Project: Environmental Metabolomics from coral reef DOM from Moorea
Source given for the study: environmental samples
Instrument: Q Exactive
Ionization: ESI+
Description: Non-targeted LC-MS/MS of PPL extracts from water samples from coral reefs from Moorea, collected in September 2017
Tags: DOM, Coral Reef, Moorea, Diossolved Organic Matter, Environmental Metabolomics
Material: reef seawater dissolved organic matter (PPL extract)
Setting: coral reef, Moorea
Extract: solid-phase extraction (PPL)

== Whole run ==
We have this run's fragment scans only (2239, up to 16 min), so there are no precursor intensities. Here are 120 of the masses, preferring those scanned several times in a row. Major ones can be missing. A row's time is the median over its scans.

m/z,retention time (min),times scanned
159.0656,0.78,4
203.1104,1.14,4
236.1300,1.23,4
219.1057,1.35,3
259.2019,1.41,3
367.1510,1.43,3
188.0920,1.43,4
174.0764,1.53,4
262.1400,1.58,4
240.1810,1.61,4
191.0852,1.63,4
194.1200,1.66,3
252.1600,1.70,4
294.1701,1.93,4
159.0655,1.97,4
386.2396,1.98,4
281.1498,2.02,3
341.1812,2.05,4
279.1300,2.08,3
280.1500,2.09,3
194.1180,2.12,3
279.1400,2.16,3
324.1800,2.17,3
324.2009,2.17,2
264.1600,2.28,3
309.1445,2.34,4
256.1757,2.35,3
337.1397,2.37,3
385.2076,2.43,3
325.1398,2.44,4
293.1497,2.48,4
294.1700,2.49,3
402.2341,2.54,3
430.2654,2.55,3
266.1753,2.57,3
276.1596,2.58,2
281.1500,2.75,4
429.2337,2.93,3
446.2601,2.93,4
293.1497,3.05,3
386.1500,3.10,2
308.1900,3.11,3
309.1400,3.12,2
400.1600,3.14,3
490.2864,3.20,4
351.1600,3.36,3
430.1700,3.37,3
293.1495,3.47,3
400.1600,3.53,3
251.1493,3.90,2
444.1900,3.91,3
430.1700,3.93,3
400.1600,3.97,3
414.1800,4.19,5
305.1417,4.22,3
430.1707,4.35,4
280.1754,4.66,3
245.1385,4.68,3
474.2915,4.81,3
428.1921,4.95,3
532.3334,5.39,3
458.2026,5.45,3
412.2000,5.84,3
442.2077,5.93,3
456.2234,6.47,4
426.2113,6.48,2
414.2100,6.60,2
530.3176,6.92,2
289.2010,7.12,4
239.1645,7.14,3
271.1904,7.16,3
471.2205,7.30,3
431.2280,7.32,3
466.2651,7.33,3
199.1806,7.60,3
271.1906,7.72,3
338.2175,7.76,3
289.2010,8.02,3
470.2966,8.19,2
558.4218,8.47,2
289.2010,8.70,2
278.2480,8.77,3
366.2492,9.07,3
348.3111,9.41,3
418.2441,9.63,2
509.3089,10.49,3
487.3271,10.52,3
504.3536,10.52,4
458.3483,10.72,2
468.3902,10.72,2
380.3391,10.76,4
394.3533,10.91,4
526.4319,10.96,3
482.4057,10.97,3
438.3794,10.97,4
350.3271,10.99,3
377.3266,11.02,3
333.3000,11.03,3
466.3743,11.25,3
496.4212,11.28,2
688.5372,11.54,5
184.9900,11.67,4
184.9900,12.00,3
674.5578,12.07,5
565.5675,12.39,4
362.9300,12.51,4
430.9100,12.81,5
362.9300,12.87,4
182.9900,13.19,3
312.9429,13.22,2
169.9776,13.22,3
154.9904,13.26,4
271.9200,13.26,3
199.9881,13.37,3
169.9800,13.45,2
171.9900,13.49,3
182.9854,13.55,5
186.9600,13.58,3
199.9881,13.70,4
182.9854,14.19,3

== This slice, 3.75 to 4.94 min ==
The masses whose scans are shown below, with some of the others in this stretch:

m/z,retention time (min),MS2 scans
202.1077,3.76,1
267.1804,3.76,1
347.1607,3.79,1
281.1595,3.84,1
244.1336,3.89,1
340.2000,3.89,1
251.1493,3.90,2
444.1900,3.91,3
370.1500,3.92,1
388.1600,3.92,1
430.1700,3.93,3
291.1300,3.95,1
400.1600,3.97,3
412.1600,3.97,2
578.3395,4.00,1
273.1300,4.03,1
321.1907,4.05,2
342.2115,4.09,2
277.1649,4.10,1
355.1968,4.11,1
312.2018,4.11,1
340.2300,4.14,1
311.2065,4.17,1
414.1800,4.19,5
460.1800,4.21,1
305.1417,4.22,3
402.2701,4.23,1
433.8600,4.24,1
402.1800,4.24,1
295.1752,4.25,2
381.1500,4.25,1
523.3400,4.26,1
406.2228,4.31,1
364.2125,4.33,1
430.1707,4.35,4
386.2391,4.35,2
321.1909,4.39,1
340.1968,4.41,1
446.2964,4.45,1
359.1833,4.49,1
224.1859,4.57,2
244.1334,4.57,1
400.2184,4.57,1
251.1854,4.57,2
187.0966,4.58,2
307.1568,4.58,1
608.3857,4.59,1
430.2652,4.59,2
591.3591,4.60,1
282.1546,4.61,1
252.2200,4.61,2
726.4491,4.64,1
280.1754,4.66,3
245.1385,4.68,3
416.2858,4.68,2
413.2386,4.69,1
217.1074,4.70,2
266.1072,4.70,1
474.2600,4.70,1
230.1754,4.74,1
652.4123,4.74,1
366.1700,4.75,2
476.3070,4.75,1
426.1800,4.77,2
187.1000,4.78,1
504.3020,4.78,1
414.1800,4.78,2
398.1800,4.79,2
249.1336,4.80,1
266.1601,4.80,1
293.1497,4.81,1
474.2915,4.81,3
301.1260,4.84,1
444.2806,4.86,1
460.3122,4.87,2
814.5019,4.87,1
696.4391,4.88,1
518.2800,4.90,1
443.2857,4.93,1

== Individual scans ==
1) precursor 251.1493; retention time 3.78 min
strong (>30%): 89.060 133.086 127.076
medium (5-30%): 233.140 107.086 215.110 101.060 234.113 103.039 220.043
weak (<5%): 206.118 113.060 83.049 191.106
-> Ion C11H23O6+, likely [M+H]+ of C11H22O6; structure open. (p = 0.99).
Peaks: 83.049 = C5H7O+ | 89.060 = C4H9O2+ (C7H14O4 lost) | 101.060 = C5H9O2+ (C6H14O4 lost) | 103.039 = C4H7O3+ (C7H16O3 lost) | 107.086 = C8H11+ | 113.060 = C6H9O2+ | 127.076 = C7H11O2+ | 133.086 = C6H13O3+ (C5H10O3 lost)

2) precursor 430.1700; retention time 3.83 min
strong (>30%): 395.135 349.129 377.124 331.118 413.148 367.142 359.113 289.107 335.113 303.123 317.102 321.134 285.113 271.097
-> Ion C19H28NO10+, likely [M+NH4]+ of C19H24O10; structure open. (p = 0.96).
Peaks: 271.097 = C16H15O4+ | 285.113 = C17H17O4+ | 289.107 = C16H17O5+ | 303.123 = C17H19O5+ | 317.102 = C17H17O6+ | 321.134 = C17H21O6+ (C2H7NO4 lost) | 331.118 = C18H19O6+ | 335.113 = C17H19O7+ | 349.129 = C18H21O7+ | 359.113 = C19H19O7+ | 377.124 = C19H21O8+ (2 H2O + NH3 lost) | 395.135 = C19H23O9+ (H2O + NH3 lost)

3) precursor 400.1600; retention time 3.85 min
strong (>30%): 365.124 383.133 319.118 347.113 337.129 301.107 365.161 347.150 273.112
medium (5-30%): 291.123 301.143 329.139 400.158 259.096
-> Ion C18H26NO9+, likely [M+NH4]+ of C18H22O9; structure open. (p = 0.97).
Peaks: 259.096 = C15H15O4+ | 273.112 = C16H17O4+ | 291.123 = C16H19O5+ (C2H7NO4 lost) | 301.107 = C17H17O5+ | 319.118 = C17H19O6+ | 337.129 = C17H21O7+ (CH5NO2 lost) | 347.113 = C18H19O7+ (2 H2O + NH3 lost) | 365.124 = C18H21O8+ (H2O + NH3 lost) | 400.158 = C18H26NO9+ (precursor)

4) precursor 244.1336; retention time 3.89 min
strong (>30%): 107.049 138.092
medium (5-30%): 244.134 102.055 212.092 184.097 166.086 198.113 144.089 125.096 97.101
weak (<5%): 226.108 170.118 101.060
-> Ion C15H18NO2+, likely [M+H]+ of C15H17NO2; structure open. This scan alone may not settle the call. (p = 0.75).
Peaks: 97.101 = C7H13+ (C8H5NO2 lost) | 101.060 = C5H9O2+ (C10H9N lost) | 102.055 = C4H8NO2+ (C11H10 lost) | 107.049 = C7H7O+ (C8H11NO lost) | 125.096 = C8H13O+ (C7H5NO lost) | 138.092 = C8H12NO+ (C7H6O lost) | 166.086 = C9H12NO2+ (C6H6 lost) | 244.134 = C15H18NO2+ (precursor)

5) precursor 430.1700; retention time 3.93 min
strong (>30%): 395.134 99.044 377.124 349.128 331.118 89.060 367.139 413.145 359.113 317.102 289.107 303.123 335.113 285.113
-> Ion C19H28NO10+, likely [M+NH4]+ of C19H24O10; structure open. (p = 0.93).
Peaks: 89.060 = C4H9O2+ | 99.044 = C5H7O2+ | 285.113 = C17H17O4+ | 289.107 = C16H17O5+ | 303.123 = C17H19O5+ | 317.102 = C17H17O6+ | 331.118 = C18H19O6+ | 335.113 = C17H19O7+ | 349.128 = C18H21O7+ | 359.113 = C19H19O7+ | 367.139 = C18H23O8+ (CH5NO2 lost) | 377.124 = C19H21O8+ (2 H2O + NH3 lost) | 395.134 = C19H23O9+ (H2O + NH3 lost) | 413.145 = C19H25O10+ (NH3 lost)

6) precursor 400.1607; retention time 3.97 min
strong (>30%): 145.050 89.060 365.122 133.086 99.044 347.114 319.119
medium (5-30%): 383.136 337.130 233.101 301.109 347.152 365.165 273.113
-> Ion C18H26NO9+, likely [M+NH4]+ of C18H22O9; structure open. (p = 0.93).
Peaks: 89.060 = C4H9O2+ | 99.044 = C5H7O2+ | 133.086 = C6H13O3+ | 145.050 = C6H9O4+ | 273.113 = C16H17O4+

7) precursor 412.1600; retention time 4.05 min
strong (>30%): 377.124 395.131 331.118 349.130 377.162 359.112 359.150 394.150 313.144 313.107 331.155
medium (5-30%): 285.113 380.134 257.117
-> The ion is C19H26NO9+. (p = 0.99).
Peaks: 257.117 = C16H17O3+ (C3H9NO6 lost) | 285.113 = C17H17O4+ | 313.107 = C18H17O5+ | 331.118 = C18H19O6+ | 349.130 = C18H21O7+ (CH5NO2 lost) | 359.112 = C19H19O7+ (2 H2O + NH3 lost) | 377.124 = C19H21O8+ (H2O + NH3 lost) | 380.134 = C18H22NO8+ (CH4O lost) | 394.150 = C19H24NO8+ (H2O lost)

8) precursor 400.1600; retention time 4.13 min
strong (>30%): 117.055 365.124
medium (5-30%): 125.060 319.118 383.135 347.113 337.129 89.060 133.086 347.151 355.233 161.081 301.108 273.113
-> Ion C18H26NO9+, likely [M+NH4]+ of C18H22O9; structure open. (p = 0.94).
Peaks: 89.060 = C4H9O2+ | 117.055 = C5H9O3+ | 125.060 = C7H9O2+ | 133.086 = C6H13O3+ | 161.081 = C7H13O4+ | 273.113 = C16H17O4+ | 301.108 = C17H17O5+ | 319.118 = C17H19O6+ | 337.129 = C17H21O7+ (CH5NO2 lost) | 347.113 = C18H19O7+ (2 H2O + NH3 lost) | 365.124 = C18H21O8+ (H2O + NH3 lost) | 383.135 = C18H23O9+ (NH3 lost)

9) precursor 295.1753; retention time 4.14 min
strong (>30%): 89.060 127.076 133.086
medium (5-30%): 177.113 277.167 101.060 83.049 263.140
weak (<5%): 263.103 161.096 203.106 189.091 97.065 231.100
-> Ion C13H27O7+, likely [M+H]+ of C13H26O7; structure open. (p = 0.88).
Peaks: 83.049 = C5H7O+ | 89.060 = C4H9O2+ | 101.060 = C5H9O2+ (C8H18O5 lost) | 127.076 = C7H11O2+ | 133.086 = C6H13O3+ (C7H14O4 lost) | 161.096 = C11H13O+ | 177.113 = C8H17O4+ (C5H10O3 lost)

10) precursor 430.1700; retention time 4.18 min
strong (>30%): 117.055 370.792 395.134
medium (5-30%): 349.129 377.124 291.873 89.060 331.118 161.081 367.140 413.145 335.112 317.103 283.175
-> Ion C19H28NO10+, likely [M+NH4]+ of C19H24O10; structure open. (p = 0.95).
Peaks: 89.060 = C4H9O2+ | 117.055 = C5H9O3+ | 161.081 = C7H13O4+ | 317.103 = C17H17O6+ | 331.118 = C18H19O6+ | 335.112 = C17H19O7+ | 349.129 = C18H21O7+ | 367.140 = C18H23O8+ (CH5NO2 lost) | 377.124 = C19H21O8+ (2 H2O + NH3 lost) | 395.134 = C19H23O9+ (H2O + NH3 lost) | 413.145 = C19H25O10+ (NH3 lost)

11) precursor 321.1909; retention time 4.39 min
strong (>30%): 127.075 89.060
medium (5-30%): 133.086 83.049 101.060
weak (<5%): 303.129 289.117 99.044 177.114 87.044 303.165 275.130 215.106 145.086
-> Best ion formula, uncertain: C15H29O7+. (p = 0.68).
Peaks: 83.049 = C5H7O+ | 89.060 = C4H9O2+ | 101.060 = C5H9O2+ | 127.075 = C7H11O2+ (C8H18O5 lost) | 133.086 = C6H13O3+ (C9H16O4 lost)

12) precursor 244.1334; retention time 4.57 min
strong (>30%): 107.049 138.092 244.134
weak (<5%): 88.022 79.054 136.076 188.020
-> Tentatively 2-[[(2-hydroxyphenyl)methyl-methylamino]methyl]phenol, CN(Cc1ccccc1O)Cc1ccccc1O or a related isomer (C15H17NO2, [M+H]+). (p = 0.50).
Candidates for C15H17NO2 [M+H]+, with the chance of each: 2-[[(2-hydroxyphenyl)methyl-methylamino]methyl]phenol, CN(Cc1ccccc1O)Cc1ccccc1O: 0.33 | other: 0.67
Peaks: 107.049 = C7H7O+ (C8H11NO lost) | 138.092 = C8H12NO+ (C7H6O lost) | 244.134 = C15H18NO2+ (precursor)

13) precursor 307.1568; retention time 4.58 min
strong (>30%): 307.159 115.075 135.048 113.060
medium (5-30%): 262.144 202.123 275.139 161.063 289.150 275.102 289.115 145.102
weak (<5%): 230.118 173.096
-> Tentative formulas, best first: C14H27O5S+, score 0.31. Low-mass fragments fit 145.102 C11H13+, 115.075 C6H11O2+, 113.060 C6H9O2+.

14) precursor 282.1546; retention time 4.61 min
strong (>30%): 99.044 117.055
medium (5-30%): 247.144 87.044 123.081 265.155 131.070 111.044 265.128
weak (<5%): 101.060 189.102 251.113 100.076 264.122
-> Ion C11H24NO7+, likely [M+NH4]+ of C11H20O7; structure open. (p = 0.78).
Peaks: 87.044 = C4H7O2+ (C7H17NO5 lost) | 99.044 = C5H7O2+ | 101.060 = C5H9O2+ (C6H15NO5 lost) | 111.044 = C6H7O2+ | 117.055 = C5H9O3+ (C6H15NO4 lost) | 123.081 = C8H11O+ | 131.070 = C6H11O3+ (C5H13NO4 lost) | 251.113 = C10H19O7+ (CH5N lost) | 265.128 = C11H21O7+ (NH3 lost)

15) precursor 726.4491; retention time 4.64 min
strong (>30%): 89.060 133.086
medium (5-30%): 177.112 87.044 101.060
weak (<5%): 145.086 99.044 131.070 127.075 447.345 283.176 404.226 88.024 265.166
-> Ion C31H68NO17+, likely [M+NH4]+ of C31H64O17; structure open. (p = 0.81). Class: Glycerolipids.
Candidates for C31H64O17 [M+NH4]+, with the chance of each: OCCOCCOCCOCCOCCOCCOCCOCC(O)COCCOCCOCCOCCOCCOCCOCCO (in silico): 0.07 | OCCOCCOCCOCCOCCOCCOCCOCCOCC(O)COCCOCCOCCOCCOCCOCCO (in silico): 0.03 | other: 0.90
Peaks: 87.044 = C4H7O2+ | 89.060 = C4H9O2+ | 101.060 = C5H9O2+ | 133.086 = C6H13O3+ | 145.086 = C7H13O3+ | 177.112 = C8H17O4+

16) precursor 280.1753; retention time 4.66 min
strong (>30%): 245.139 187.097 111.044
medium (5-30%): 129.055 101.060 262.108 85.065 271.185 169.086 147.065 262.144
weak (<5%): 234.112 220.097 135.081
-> Ion C12H26NO6+, likely [M+NH4]+ of C12H22O6; structure open. This scan alone may not settle the call. (p = 0.87).
Candidates for C12H22O6 [M+NH4]+, with the chance of each: bis(2-hydroxypropyl) hexanedioate, CC(O)COC(=O)CCCCC(=O)OCC(C)O: 0.32 | bis(1-hydroxypropan-2-yl) hexanedioate, CC(CO)OC(=O)CCCCC(=O)OC(C)CO: 0.05 | bis(3-hydroxypropyl) hexanedioate, O=C(CCCCC(=O)OCCCO)OCCCO: 0.04 | other: 0.59
Peaks: 85.065 = C5H9O+ (C7H17NO5 lost) | 101.060 = C5H9O2+ (C7H17NO4 lost) | 111.044 = C6H7O2+ | 129.055 = C6H9O3+ | 135.081 = C9H11O+ | 147.065 = C6H11O4+ (C6H15NO2 lost) | 169.086 = C9H13O3+ | 187.097 = C9H15O4+ | 245.139 = C12H21O5+ (H2O + NH3 lost)

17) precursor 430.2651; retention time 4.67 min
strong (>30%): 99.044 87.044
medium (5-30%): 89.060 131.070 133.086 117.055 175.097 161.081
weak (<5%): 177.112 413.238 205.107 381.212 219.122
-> Tentatively COC(=O)CCOCCOCCOCCOCCOCCOCCOCCO or a related isomer (C18H36O10, [M+NH4]+). (p = 0.51).
Candidates for C18H36O10 [M+NH4]+, with the chance of each: COC(=O)CCOCCOCCOCCOCCOCCOCCOCCO: 0.27 | other: 0.73
Peaks: 87.044 = C4H7O2+ | 89.060 = C4H9O2+ | 99.044 = C5H7O2+ | 117.055 = C5H9O3+ | 131.070 = C6H11O3+ | 133.086 = C6H13O3+ | 161.081 = C7H13O4+ | 175.097 = C8H15O4+ | 177.112 = C8H17O4+ | 413.238 = C18H37O10+ (NH3 lost)

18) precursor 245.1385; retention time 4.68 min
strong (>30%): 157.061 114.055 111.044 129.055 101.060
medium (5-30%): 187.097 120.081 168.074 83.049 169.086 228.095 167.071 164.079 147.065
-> Comes out with scan 16, and the two masses fit one molecule, C12H22O6, as [M+NH4]+ there and [M+H-H2O]+ here. From this scan alone: Low-mass fragments fit 169.086 C9H13O3+, 147.065 C6H11O4+, 129.055 C6H9O3+, 120.081 C8H10N+, 111.044 C6H7O2+, 101.060 C5H9O2+, 83.049 C5H7O+. Possible markers: 120.081 (phenylalanine immonium).

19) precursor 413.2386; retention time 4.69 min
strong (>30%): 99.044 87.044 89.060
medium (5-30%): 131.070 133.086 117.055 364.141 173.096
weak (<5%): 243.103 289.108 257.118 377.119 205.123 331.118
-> Tentatively COC(=O)CCOCCOCCOCCOCCOCCOCCOCCO or a related isomer (C18H36O10, [M+H]+). (p = 0.51).
Candidates for C18H36O10 [M+H]+, with the chance of each: COC(=O)CCOCCOCCOCCOCCOCCOCCOCCO: 0.40 | other: 0.60
Peaks: 87.044 = C4H7O2+ | 89.060 = C4H9O2+ | 99.044 = C5H7O2+ | 117.055 = C5H9O3+ | 131.070 = C6H11O3+ | 133.086 = C6H13O3+ | 173.096 = C12H13O+ | 205.123 = C13H17O2+

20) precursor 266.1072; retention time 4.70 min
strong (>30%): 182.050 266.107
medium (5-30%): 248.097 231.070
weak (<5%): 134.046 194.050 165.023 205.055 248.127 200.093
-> [M+H]+ of C11H15N5OS, probably CSc1nc(NCC=C(C)CO)c2[nH]cnc2n1. (p = 0.80).
Candidates for C11H15N5OS [M+H]+, with the chance of each: CSc1nc(NCC=C(C)CO)c2[nH]cnc2n1: 0.80 | other: 0.20
Peaks: 182.050 = C6H8N5S+ from *Nc1nc(SC)nc2nc[nH]c12 | 231.070 = C11H11N4S+ (H2O + NH3 lost) | 248.097 = C11H14N5S+ (H2O lost) | 266.107 = C11H16N5OS+ (precursor)

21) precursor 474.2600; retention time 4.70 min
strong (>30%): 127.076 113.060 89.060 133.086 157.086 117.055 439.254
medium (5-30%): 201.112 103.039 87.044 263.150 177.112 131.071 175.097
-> Tentative formulas, best first: C21H42NNaO7P+, score 0.54; C25H36N3O6+, score 0.28. Top candidate: [M+Na]+ of C21H42NO7P. Under C21H42NNaO7P+: fragments: 201.112 C10H17O4+, 177.112 C8H17O4+, 175.097 C8H15O4+, 157.086 C8H13O3+, 133.086 C6H13O3+, 131.071 C6H11O3+, 127.076 C7H11O2+, 117.055 C5H9O3+, 113.060 C6H9O2+, 103.039 C4H7O3+, 89.060 C4H9O2+, 87.044 C4H7O2+.

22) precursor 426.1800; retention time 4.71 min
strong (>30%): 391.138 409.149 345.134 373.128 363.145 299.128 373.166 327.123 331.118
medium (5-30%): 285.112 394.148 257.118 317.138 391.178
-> Unassigned.

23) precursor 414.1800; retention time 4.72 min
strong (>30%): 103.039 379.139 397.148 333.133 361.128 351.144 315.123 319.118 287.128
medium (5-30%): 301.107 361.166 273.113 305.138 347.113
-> Reads as metal adduct ion. This scan alone may not settle the call. (p = 0.73)

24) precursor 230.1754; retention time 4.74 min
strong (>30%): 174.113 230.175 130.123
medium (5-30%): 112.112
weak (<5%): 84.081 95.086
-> [M+H]+ of C12H23NO3, probably Icaridin, CCC(C)OC(=O)N1CCCCC1CCO. (p = 0.81). Class: Piperidines.
Candidates for C12H23NO3 [M+H]+, with the chance of each: Icaridin, CCC(C)OC(=O)N1CCCCC1CCO: 0.81 | other: 0.19
Peaks: 112.112 = C7H14N+ (C5H10O3 lost) | 130.123 = C7H16NO+ from *N1CCCCC1CCO | 174.113 = C8H16NO3+ from *OC(=O)N1CCCCC1CCO | 230.175 = C12H24NO3+ (precursor)

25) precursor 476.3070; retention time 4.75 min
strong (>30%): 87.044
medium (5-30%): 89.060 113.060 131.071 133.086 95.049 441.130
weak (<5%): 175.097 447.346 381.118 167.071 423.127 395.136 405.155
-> [M+NH4]+ of C20H42O11; best candidate, uncertain: decaethylene glycol, OCCOCCOCCOCCOCCOCCOCCOCCOCCOCCO. (p = 0.69). Class: Organooxygen compounds.
Candidates for C20H42O11 [M+NH4]+, with the chance of each: decaethylene glycol, OCCOCCOCCOCCOCCOCCOCCOCCOCCOCCO: 0.69 | COC(COCCOCCOCCOCCOCCOCCOCCOCCO)OC: 0.03 | other: 0.28
Peaks: 87.044 = C4H7O2+ | 89.060 = C4H9O2+ | 95.049 = C6H7O+ | 113.060 = C6H9O2+ | 131.071 = C6H11O3+ | 133.086 = C6H13O3+ | 167.071 = C9H11O3+ | 175.097 = C8H15O4+

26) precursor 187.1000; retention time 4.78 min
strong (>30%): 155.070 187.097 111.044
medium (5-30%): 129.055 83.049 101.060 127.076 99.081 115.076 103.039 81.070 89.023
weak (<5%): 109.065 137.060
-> Low-mass fragments fit 81.070 C6H9+.

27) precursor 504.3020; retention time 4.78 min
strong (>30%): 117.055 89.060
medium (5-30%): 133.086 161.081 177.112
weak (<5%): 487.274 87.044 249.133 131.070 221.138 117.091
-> [M+NH4]+ of C21H42O12, probably COC(=O)COCCOCCOCCOCCOCCOCCOCCOCCOCCO. (p = 0.78). Class: Carboxylic acids and derivatives.
Candidates for C21H42O12 [M+NH4]+, with the chance of each: COC(=O)COCCOCCOCCOCCOCCOCCOCCOCCOCCO: 0.78 | other: 0.22
Peaks: 89.060 = C4H9O2+ from *CCOCCO | 117.055 = C5H9O3+ | 133.086 = C6H13O3+ from *CCOCCOCCO | 161.081 = C7H13O4+ | 177.112 = C8H17O4+ from *CCOCCOCCOCCO

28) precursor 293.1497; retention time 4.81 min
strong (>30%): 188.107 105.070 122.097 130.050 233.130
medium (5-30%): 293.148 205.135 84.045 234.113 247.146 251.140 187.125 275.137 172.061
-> [M+H]+ of C15H20N2O4, probably 2-acetamido-5-oxo-5-(2-phenylethylamino)pentanoic acid, CC(=O)NC(CCC(=O)NCCc1ccccc1)C(=O)O. (p = 0.70). Class: Carboxylic acids and derivatives.
Candidates for C15H20N2O4 [M+H]+, with the chance of each: 2-acetamido-5-oxo-5-(2-phenylethylamino)pentanoic acid, CC(=O)NC(CCC(=O)NCCc1ccccc1)C(=O)O: 0.70 | other: 0.30
Peaks: 84.045 = C4H6NO+ | 105.070 = C8H9+ from *CCc1ccccc1 | 122.097 = C8H12N+ from *NCCc1ccccc1 | 130.050 = C5H8NO3+ from *CC(NC(C)=O)C(=O)O | 172.061 = C7H10NO4+ from *C(=O)CCC(NC(C)=O)C(=O)O | 188.107 = C12H14NO+ (C3H7NO3 lost) | 205.135 = C12H17N2O+ (C3H4O3 lost) | 233.130 = C13H17N2O2+ (C2H4O2 lost) | 234.113 = C13H16NO3+ from *C(CCC(=O)NCCc1ccccc1)C(=O)O | 251.140 = C13H19N2O3+ (C2H2O lost) | 293.148 = C15H21N2O4+ (precursor)

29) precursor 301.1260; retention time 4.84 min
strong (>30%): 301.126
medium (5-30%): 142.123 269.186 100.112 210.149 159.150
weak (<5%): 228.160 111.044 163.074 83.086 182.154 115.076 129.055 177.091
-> Best ion formula, uncertain: C12H22NaO7+. Another ion of the same compound would help confirm this.

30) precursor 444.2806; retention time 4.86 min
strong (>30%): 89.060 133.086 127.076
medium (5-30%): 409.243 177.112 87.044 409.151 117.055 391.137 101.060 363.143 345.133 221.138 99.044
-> Ion C19H42NO10+, likely [M+NH4]+ of C19H38O10; structure open. (p = 0.87).
Peaks: 87.044 = C4H7O2+ | 89.060 = C4H9O2+ | 99.044 = C5H7O2+ | 101.060 = C5H9O2+ | 117.055 = C5H9O3+ | 127.076 = C7H11O2+ | 133.086 = C6H13O3+ | 177.112 = C8H17O4+ | 221.138 = C10H21O5+ | 409.243 = C19H37O9+ (H2O + NH3 lost)

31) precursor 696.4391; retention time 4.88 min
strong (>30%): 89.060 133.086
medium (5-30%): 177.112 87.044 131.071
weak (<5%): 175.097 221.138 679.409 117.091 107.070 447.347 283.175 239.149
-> [M+NH4]+ of C30H62O16, probably HO-PEG15-OH, OCCOCCOCCOCCOCCOCCOCCOCCOCCOCCOCCOCCOCCOCCOCCO. (p = 0.89). Class: Organooxygen compounds.
Candidates for C30H62O16 [M+NH4]+, with the chance of each: HO-PEG15-OH, OCCOCCOCCOCCOCCOCCOCCOCCOCCOCCOCCOCCOCCOCCOCCO: 0.89 | other: 0.11
Peaks: 87.044 = C4H7O2+ | 89.060 = C4H9O2+ from *CCOCCO | 131.071 = C6H11O3+ | 133.086 = C6H13O3+ from *CCOCCOCCO | 177.112 = C8H17O4+ from *CCOCCOCCOCCO

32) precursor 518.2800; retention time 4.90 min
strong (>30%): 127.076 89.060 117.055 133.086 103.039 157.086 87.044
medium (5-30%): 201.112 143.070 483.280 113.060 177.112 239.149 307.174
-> Best ion formula, uncertain: C21H44NO13+. (p = 0.69).
Peaks: 87.044 = C4H7O2+ | 89.060 = C4H9O2+ | 103.039 = C4H7O3+ | 113.060 = C6H9O2+ | 117.055 = C5H9O3+ | 127.076 = C7H11O2+ | 133.086 = C6H13O3+ | 143.070 = C7H11O3+ | 157.086 = C8H13O3+ | 177.112 = C8H17O4+ | 201.112 = C10H17O4+ | 239.149 = C10H23O6+

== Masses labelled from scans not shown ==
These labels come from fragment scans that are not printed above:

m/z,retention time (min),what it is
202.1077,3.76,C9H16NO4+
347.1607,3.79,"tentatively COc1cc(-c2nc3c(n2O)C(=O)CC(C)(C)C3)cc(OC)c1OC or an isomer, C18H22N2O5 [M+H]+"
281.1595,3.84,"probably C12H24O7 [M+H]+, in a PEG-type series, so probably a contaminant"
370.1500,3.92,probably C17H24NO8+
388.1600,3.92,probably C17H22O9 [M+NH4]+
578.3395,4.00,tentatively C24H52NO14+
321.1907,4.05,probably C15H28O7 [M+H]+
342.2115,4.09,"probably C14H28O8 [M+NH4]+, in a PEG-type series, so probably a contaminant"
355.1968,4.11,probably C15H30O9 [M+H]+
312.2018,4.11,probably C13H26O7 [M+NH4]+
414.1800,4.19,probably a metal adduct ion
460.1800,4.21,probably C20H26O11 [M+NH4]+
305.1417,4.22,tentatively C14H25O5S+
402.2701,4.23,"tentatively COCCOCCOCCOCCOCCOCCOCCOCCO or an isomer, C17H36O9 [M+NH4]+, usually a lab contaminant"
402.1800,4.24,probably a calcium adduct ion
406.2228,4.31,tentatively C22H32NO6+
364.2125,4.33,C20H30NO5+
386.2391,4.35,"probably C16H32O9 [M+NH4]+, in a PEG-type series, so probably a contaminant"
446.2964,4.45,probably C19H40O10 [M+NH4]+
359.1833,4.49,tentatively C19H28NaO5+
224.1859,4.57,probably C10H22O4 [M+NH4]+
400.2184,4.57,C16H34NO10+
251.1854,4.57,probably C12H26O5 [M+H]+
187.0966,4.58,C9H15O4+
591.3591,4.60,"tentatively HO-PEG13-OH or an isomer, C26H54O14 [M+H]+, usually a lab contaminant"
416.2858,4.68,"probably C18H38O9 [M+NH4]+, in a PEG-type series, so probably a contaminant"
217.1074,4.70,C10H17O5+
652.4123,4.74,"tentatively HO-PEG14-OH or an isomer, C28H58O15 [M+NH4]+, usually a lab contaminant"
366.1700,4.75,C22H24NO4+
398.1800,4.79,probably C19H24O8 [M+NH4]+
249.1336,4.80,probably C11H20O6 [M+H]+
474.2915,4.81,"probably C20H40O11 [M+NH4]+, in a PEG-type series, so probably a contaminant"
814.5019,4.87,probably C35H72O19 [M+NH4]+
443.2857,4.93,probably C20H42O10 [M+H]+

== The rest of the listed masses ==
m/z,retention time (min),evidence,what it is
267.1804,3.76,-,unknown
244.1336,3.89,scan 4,probably C15H17NO2 [M+H]+
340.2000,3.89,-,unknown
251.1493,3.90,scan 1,probably C11H22O6 [M+H]+
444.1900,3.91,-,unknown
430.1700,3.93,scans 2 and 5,probably C19H24O10 [M+NH4]+
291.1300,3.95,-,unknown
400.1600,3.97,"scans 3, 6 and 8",probably C18H22O9 [M+NH4]+
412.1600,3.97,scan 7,C19H26NO9+
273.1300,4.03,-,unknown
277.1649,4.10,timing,probably [M+H-H2O]+ of the molecule that gives 312.2018 (C13H26O7)
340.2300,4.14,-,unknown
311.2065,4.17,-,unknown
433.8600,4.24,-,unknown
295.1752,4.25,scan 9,probably C13H26O7 [M+H]+
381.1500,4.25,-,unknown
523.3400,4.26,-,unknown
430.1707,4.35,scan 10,probably C19H24O10 [M+NH4]+
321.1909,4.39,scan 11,tentatively C15H29O7+
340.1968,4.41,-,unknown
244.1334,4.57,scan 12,"tentatively 2-[[(2-hydroxyphenyl)methyl-methylamino]methyl]phenol or an isomer, C15H17NO2 [M+H]+"
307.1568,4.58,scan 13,unknown
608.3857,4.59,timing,"probably [M+NH4]+ of the molecule that gives 591.3591 (tentatively HO-PEG13-OH or an isomer), usually a lab contaminant"
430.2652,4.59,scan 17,"tentatively COC(=O)CCOCCOCCOCCOCCOCCOCCOCCO or an isomer, C18H36O10 [M+NH4]+, usually a lab contaminant"
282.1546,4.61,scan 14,"probably C11H20O7 [M+NH4]+, in a PEG-type series, so probably a contaminant"
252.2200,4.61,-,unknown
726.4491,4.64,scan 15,probably C31H64O17 [M+NH4]+
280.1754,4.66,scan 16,probably C12H22O6 [M+NH4]+
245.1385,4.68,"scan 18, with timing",probably [M+H-H2O]+ of the molecule that gives 280.1754 (C12H22O6)
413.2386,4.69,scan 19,"tentatively COC(=O)CCOCCOCCOCCOCCOCCOCCOCCO or an isomer, C18H36O10 [M+H]+, usually a lab contaminant"
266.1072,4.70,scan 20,"likely CSc1nc(NCC=C(C)CO)c2[nH]cnc2n1, C11H15N5OS [M+H]+"
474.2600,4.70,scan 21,unknown
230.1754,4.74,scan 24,"likely Icaridin, C12H23NO3 [M+H]+"
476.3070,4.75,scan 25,"tentatively decaethylene glycol, C20H42O11 [M+NH4]+, usually a lab contaminant"
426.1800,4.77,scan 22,unknown
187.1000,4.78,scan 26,unknown
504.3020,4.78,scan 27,"likely COC(=O)COCCOCCOCCOCCOCCOCCOCCOCCOCCO, C21H42O12 [M+NH4]+, usually a lab contaminant"
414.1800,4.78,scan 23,probably a metal adduct ion
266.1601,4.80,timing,probably [M+NH4]+ of the molecule that gives 249.1336 (C11H20O6)
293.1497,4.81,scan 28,"likely 2-acetamido-5-oxo-5-(2-phenylethylamino)pentanoic acid, C15H20N2O4 [M+H]+"
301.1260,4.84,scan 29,tentatively C12H22NaO7+
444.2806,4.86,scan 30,"probably C19H38O10 [M+NH4]+, in a PEG-type series, so probably a contaminant"
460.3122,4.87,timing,probably [M+NH4]+ of the molecule that gives 443.2857 (C20H42O10)
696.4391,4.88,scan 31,"likely HO-PEG15-OH, C30H62O16 [M+NH4]+, usually a lab contaminant"
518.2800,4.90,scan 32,tentatively C21H44NO13+

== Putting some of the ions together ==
- At 4.11 min, 2 masses probably come from one molecule, C13H26O7: 312.2018 [M+NH4]+ and 277.1649 [M+H-H2O]+.
- At 4.60 min, 2 masses probably come from one molecule, tentatively HO-PEG13-OH or an isomer (C26H54O14), usually a lab contaminant: 591.3591 [M+H]+ and 608.3857 [M+NH4]+.
- At 4.66 min, 2 masses probably come from one molecule, C12H22O6: 280.1754 [M+NH4]+ and 245.1385 [M+H-H2O]+.
- At 4.80 min, 2 masses probably come from one molecule, C11H20O6: 249.1336 [M+H]+ and 266.1601 [M+NH4]+.
- At 4.93 min, 2 masses probably come from one molecule, C20H42O10: 443.2857 [M+H]+ and 460.3122 [M+NH4]+.